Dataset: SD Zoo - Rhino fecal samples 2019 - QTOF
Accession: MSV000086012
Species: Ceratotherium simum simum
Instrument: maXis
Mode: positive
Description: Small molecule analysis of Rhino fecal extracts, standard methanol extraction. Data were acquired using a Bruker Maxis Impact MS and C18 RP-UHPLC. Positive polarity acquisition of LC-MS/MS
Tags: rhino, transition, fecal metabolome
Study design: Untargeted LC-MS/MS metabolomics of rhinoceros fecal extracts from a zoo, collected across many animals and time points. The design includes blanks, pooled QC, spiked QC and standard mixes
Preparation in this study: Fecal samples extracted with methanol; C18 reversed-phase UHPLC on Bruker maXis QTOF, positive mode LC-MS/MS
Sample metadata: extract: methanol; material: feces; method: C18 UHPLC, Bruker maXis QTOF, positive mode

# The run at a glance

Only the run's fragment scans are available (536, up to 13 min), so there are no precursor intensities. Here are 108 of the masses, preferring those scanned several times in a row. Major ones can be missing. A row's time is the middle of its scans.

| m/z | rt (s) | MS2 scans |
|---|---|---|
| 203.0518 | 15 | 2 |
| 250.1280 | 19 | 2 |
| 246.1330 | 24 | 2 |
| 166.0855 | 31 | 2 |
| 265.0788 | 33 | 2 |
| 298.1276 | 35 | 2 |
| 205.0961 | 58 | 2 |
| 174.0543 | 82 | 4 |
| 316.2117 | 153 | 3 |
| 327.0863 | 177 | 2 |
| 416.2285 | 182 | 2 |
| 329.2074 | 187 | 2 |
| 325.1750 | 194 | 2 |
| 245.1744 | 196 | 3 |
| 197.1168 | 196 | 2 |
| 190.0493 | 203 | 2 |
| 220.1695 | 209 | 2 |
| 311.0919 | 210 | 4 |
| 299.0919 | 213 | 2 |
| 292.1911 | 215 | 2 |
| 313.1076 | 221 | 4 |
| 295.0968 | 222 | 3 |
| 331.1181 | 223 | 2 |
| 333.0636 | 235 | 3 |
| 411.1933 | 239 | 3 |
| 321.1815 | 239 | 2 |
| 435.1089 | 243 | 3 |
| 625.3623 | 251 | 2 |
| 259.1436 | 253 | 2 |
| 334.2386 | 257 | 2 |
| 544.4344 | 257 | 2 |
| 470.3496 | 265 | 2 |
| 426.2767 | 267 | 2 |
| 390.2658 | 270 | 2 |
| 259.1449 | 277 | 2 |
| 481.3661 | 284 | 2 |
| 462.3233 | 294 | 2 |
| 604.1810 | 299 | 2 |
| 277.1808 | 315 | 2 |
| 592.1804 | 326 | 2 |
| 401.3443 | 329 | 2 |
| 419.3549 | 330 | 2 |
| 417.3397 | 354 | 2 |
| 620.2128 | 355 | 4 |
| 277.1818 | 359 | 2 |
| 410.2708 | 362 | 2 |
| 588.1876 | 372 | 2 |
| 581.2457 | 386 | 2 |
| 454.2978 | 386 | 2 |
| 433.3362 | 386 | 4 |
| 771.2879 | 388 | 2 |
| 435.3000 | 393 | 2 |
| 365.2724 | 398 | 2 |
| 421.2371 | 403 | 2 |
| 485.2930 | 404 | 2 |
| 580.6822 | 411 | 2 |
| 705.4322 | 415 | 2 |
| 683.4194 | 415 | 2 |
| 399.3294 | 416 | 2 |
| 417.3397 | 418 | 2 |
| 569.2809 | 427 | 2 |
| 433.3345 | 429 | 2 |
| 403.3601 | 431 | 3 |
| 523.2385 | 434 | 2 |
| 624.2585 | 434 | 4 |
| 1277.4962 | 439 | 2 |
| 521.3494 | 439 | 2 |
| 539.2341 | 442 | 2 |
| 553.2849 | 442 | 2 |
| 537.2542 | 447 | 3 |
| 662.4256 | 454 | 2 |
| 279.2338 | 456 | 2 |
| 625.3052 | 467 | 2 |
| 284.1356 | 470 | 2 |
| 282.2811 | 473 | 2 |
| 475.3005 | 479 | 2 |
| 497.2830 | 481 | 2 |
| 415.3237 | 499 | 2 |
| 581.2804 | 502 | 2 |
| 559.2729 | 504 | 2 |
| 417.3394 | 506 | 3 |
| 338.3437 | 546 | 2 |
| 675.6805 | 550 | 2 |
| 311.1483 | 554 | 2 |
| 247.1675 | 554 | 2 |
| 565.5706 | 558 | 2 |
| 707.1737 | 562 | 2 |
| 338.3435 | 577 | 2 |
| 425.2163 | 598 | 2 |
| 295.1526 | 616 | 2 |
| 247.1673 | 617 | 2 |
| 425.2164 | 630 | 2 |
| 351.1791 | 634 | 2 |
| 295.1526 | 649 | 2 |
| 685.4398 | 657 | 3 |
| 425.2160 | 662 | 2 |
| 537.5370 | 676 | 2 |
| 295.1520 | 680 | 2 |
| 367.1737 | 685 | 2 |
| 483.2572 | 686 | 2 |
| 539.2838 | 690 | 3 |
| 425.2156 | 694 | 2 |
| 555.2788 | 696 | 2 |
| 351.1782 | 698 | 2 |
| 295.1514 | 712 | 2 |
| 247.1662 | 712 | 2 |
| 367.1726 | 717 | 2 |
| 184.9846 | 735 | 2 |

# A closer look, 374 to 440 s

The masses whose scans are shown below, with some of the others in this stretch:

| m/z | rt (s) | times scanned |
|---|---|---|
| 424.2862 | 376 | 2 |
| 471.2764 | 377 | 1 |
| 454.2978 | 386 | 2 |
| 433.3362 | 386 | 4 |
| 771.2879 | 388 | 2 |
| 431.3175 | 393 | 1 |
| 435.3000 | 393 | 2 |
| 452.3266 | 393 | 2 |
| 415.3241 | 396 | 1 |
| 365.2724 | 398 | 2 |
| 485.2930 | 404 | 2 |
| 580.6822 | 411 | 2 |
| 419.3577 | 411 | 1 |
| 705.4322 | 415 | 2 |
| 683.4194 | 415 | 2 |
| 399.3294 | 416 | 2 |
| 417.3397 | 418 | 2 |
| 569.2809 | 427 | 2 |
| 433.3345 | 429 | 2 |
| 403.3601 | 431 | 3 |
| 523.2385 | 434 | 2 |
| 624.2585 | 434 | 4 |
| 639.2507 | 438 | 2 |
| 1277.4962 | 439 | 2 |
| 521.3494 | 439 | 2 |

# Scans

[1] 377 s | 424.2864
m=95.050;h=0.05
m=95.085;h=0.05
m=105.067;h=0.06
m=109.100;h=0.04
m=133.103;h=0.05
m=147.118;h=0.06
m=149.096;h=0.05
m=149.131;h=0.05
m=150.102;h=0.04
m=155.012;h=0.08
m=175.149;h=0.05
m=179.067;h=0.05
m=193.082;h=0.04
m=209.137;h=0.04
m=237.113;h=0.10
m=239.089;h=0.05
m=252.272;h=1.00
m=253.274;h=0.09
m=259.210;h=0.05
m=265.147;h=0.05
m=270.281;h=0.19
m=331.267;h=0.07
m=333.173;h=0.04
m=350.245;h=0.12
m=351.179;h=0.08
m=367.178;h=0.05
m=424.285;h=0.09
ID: Ion formula probably C20H43NO6P+. This scan alone may not settle the call. Some main peaks are unassigned, so the spectrum may be mixed.

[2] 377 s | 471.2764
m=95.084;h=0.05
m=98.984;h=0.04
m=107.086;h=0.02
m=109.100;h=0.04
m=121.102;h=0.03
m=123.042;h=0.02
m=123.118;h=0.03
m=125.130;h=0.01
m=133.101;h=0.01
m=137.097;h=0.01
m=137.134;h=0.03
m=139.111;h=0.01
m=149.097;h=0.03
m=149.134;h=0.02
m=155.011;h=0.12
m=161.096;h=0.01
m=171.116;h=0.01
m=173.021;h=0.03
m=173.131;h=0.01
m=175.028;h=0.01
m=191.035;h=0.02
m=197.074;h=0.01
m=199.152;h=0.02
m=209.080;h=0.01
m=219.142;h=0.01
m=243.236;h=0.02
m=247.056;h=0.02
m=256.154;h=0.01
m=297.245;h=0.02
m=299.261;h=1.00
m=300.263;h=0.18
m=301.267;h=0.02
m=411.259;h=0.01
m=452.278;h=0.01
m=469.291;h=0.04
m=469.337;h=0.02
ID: The ion is C21H44O9P+.

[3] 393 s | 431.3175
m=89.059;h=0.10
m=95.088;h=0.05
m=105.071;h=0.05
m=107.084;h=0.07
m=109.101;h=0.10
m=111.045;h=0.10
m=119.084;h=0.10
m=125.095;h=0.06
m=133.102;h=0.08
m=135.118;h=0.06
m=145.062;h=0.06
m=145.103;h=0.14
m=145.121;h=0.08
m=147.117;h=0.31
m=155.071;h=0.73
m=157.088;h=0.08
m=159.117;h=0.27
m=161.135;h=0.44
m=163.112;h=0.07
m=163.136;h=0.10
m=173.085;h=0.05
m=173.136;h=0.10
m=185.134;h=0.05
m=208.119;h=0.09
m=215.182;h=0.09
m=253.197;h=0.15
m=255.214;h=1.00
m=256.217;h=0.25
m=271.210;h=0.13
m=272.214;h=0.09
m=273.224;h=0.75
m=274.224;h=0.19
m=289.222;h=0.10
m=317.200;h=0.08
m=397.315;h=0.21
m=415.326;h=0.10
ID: Ion formula probably C27H43O4+. This scan alone may not settle the call.

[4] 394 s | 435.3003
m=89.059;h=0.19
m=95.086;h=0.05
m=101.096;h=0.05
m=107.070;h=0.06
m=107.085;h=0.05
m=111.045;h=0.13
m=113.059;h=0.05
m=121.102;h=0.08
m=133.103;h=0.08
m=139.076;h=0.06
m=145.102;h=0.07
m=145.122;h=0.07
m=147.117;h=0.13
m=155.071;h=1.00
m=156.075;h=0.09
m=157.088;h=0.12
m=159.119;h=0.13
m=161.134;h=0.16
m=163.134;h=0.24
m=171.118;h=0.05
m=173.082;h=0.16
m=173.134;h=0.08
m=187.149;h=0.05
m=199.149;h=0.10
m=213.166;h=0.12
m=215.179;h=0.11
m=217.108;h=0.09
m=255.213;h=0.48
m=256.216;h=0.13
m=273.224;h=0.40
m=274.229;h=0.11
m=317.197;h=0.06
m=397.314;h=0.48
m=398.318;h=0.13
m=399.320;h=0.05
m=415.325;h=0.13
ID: [M+H]+ of C22H42O8; probably Bis[2-(2-butoxyethoxy)ethyl] hexandioate, CCCCOCCOCCOC(=O)CCCCC(=O)OCCOCCOCCCC or a near isomer.

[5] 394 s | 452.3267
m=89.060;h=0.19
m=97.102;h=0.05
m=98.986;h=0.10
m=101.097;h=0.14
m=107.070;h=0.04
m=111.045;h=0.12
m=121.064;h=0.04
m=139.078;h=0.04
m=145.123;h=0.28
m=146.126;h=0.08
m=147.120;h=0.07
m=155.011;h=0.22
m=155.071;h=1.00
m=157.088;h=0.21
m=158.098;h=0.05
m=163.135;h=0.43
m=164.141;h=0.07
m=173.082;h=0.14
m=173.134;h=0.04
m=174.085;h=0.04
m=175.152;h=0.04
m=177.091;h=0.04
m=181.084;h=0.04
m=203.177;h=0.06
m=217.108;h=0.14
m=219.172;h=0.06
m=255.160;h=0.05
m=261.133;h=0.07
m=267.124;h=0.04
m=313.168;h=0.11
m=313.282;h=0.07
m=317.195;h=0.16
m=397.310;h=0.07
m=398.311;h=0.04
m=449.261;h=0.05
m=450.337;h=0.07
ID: Elutes with scan 4, and the two masses fit one molecule, C22H42O8, as [M+H]+ there and [M+NH4]+ here. That would make the ion C22H46NO8+.
Peaks: m/z 89.060 C4H9O2+; m/z 97.102 C7H13+; m/z 101.097 C6H13O+; m/z 107.070 C4H11O3+; m/z 111.045 C6H7O2+; m/z 121.064 C8H9O+; m/z 145.123 C8H17O2+; m/z 155.071 C8H11O3+; m/z 177.091 C11H13O2+; m/z 181.084 C10H13O3+; m/z 203.177 C15H23+; m/z 217.108 C10H17O5+; m/z 219.172 C15H23O+

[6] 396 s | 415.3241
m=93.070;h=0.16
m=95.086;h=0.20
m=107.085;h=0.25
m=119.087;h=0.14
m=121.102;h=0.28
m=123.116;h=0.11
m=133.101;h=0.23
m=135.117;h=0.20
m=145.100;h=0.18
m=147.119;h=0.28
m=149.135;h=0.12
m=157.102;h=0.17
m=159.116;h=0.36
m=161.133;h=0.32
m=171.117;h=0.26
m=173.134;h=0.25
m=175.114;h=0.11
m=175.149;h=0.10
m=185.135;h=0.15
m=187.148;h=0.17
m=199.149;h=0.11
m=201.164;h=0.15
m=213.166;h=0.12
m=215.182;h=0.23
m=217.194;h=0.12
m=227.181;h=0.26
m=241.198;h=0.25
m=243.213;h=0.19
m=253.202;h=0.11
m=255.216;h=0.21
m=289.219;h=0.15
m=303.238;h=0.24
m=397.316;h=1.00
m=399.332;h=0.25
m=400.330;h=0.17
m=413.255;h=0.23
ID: Ion formula probably C27H43O3+. Estimated probability 0.88. Likely class: Steroids and steroid derivatives.
Peaks: m/z 93.070 C7H9+; m/z 95.086 C7H11+; m/z 107.085 C8H11+; m/z 119.087 C9H11+; m/z 121.102 C9H13+; m/z 123.116 C9H15+; m/z 133.101 C10H13+; m/z 135.117 C10H15+; m/z 145.100 C11H13+; m/z 159.116 C12H15+; m/z 161.133 C12H17+; m/z 171.117 C13H15+; m/z 173.134 C13H17+; m/z 175.149 C13H19+; m/z 187.148 C14H19+; m/z 199.149 C15H19+; m/z 201.164 C15H21+; m/z 217.194 C16H25+ loss of C11H18O3; m/z 227.181 C17H23+ loss of C10H20O3; m/z 243.213 C18H27+ loss of C9H16O3

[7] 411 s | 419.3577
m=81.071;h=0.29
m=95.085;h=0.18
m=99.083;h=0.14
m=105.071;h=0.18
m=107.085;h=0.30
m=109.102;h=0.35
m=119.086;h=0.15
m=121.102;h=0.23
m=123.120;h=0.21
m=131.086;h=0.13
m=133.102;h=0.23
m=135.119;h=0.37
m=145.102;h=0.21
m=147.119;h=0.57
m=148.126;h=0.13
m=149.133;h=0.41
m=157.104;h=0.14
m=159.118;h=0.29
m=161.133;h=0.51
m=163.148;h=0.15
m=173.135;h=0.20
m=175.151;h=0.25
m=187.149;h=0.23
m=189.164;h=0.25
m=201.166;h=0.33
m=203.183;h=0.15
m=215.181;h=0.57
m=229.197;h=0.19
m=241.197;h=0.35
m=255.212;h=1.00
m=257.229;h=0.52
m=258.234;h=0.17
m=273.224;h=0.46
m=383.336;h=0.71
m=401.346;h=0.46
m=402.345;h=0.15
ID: The ion is C27H47O3+.

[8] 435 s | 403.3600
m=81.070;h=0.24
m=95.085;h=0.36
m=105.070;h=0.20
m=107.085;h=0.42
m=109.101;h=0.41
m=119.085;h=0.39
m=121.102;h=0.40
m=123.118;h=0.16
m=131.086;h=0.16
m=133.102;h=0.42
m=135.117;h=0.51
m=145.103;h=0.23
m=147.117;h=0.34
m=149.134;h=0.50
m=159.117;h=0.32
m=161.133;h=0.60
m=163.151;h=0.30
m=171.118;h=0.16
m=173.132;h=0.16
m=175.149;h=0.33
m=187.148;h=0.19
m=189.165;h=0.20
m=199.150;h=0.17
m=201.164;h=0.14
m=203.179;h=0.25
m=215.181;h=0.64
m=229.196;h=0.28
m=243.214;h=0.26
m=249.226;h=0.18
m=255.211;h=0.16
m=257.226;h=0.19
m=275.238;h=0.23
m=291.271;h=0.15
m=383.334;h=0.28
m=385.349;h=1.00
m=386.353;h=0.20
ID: The ion is C27H47O2+. Estimated probability 1.00. Likely class: Steroids and steroid derivatives.
Peaks: m/z 81.070 C6H9+; m/z 95.085 C7H11+; m/z 105.070 C8H9+; m/z 107.085 C8H11+; m/z 109.101 C8H13+; m/z 119.085 C9H11+; m/z 121.102 C9H13+; m/z 123.118 C9H15+; m/z 131.086 C10H11+; m/z 133.102 C10H13+; m/z 135.117 C10H15+; m/z 147.117 C11H15+; m/z 149.134 C11H17+; m/z 159.117 C12H15+; m/z 161.133 C12H17+; m/z 173.132 C13H17+; m/z 175.149 C13H19+; m/z 187.148 C14H19+; m/z 189.165 C14H21+; m/z 201.164 C15H21+; m/z 203.179 C15H23+; m/z 215.181 C16H23+ loss of C11H24O2; m/z 229.196 C17H25+ loss of C10H22O2; m/z 257.226 C19H29+ loss of C8H18O2; m/z 275.238 C19H31O+ loss of C8H16O; m/z 291.271 C20H35O+ loss of C7H12O; m/z 385.349 C27H45O+ loss of H2O
Possible structures (probability): CC(CO)CCCC(C)C1CCC2C3CCC4CC(O)CCC4(C)C3CC(O)C12C as [M+H-H2O]+ (in silico): 6%; 26-hydroxycholesterol, CC(CO)CCCC(C)C1CCC2C3CC=C4CC(O)CCC4(C)C3CCC12C as [M+H]+: 4%; CC(CO)CCCC(C)C1CCC2C3CC(O)C4CC(O)CCC4(C)C3CCC12C as [M+H-H2O]+: 4%; none of these: 86%

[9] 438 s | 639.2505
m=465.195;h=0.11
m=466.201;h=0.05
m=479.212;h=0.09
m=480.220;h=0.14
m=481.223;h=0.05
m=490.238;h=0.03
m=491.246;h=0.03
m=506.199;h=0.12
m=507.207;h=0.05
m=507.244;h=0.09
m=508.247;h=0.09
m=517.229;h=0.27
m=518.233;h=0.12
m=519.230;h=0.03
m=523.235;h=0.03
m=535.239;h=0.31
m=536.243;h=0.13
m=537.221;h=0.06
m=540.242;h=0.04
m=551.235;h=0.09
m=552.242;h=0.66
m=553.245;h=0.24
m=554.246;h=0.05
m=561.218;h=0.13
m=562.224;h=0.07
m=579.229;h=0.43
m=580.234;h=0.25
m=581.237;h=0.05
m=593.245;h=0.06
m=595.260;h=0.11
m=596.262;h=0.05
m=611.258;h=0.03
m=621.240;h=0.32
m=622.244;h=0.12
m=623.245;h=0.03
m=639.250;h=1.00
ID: Ion C35H35N4O8+, likely [M+H]+ of C35H34N4O8; structure open. Estimated probability 0.91. Likely class: Tetrapyrroles and derivatives.
Peaks: m/z 490.238 C33H32NO3+ loss of C2H3N3O5; m/z 506.199 C32H28NO5+ loss of C3H7N3O3; m/z 507.207 C28H31N2O7+ loss of C7H4N2O; m/z 508.247 C33H34NO4+ loss of C2HN3O4; m/z 561.218 C31H33N2O8+ loss of C4H2N2; m/z 639.250 precursor

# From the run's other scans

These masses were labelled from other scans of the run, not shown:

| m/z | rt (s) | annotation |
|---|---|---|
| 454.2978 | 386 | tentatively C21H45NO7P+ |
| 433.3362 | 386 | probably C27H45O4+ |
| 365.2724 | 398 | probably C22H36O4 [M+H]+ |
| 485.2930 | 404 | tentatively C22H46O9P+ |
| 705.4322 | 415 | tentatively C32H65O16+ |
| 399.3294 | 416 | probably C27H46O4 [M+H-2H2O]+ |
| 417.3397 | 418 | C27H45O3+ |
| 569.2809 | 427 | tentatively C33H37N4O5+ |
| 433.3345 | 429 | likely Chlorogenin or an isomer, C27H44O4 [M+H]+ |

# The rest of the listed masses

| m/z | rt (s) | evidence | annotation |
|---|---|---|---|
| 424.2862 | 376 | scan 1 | tentatively C20H43NO6P+ (the spectrum may be mixed) |
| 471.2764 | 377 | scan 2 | probably C21H44O9P+ |
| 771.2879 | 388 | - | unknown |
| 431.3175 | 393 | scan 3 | tentatively C27H43O4+ |
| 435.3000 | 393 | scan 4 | likely Bis[2-(2-butoxyethoxy)ethyl] hexandioate or an isomer, C22H42O8 [M+H]+, usually a lab contaminant |
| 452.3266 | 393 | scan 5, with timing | probably [M+NH4]+ of the molecule that gives 435.3000 (likely Bis[2-(2-butoxyethoxy)ethyl] hexandioate or an isomer), usually a lab contaminant |
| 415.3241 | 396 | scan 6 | tentatively C27H43O3+ |
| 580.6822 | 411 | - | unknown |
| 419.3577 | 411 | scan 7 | probably C27H47O3+ |
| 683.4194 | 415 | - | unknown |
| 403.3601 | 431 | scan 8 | C27H47O2+ |
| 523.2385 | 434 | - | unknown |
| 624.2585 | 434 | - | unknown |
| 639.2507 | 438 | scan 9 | probably C35H34N4O8 [M+H]+ |
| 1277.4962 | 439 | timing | probably [2M+H]+ of the molecule that gives 639.2507 (C35H34N4O8) |
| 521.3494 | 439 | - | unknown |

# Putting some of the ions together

- At 393 s, 2 masses probably come from one molecule, likely Bis[2-(2-butoxyethoxy)ethyl] hexandioate or an isomer (C22H42O8), usually a lab contaminant: 435.3000 [M+H]+ and 452.3266 [M+NH4]+.
- At 438 s, 2 masses probably come from one molecule, C35H34N4O8: 639.2507 [M+H]+ and 1277.4962 [2M+H]+.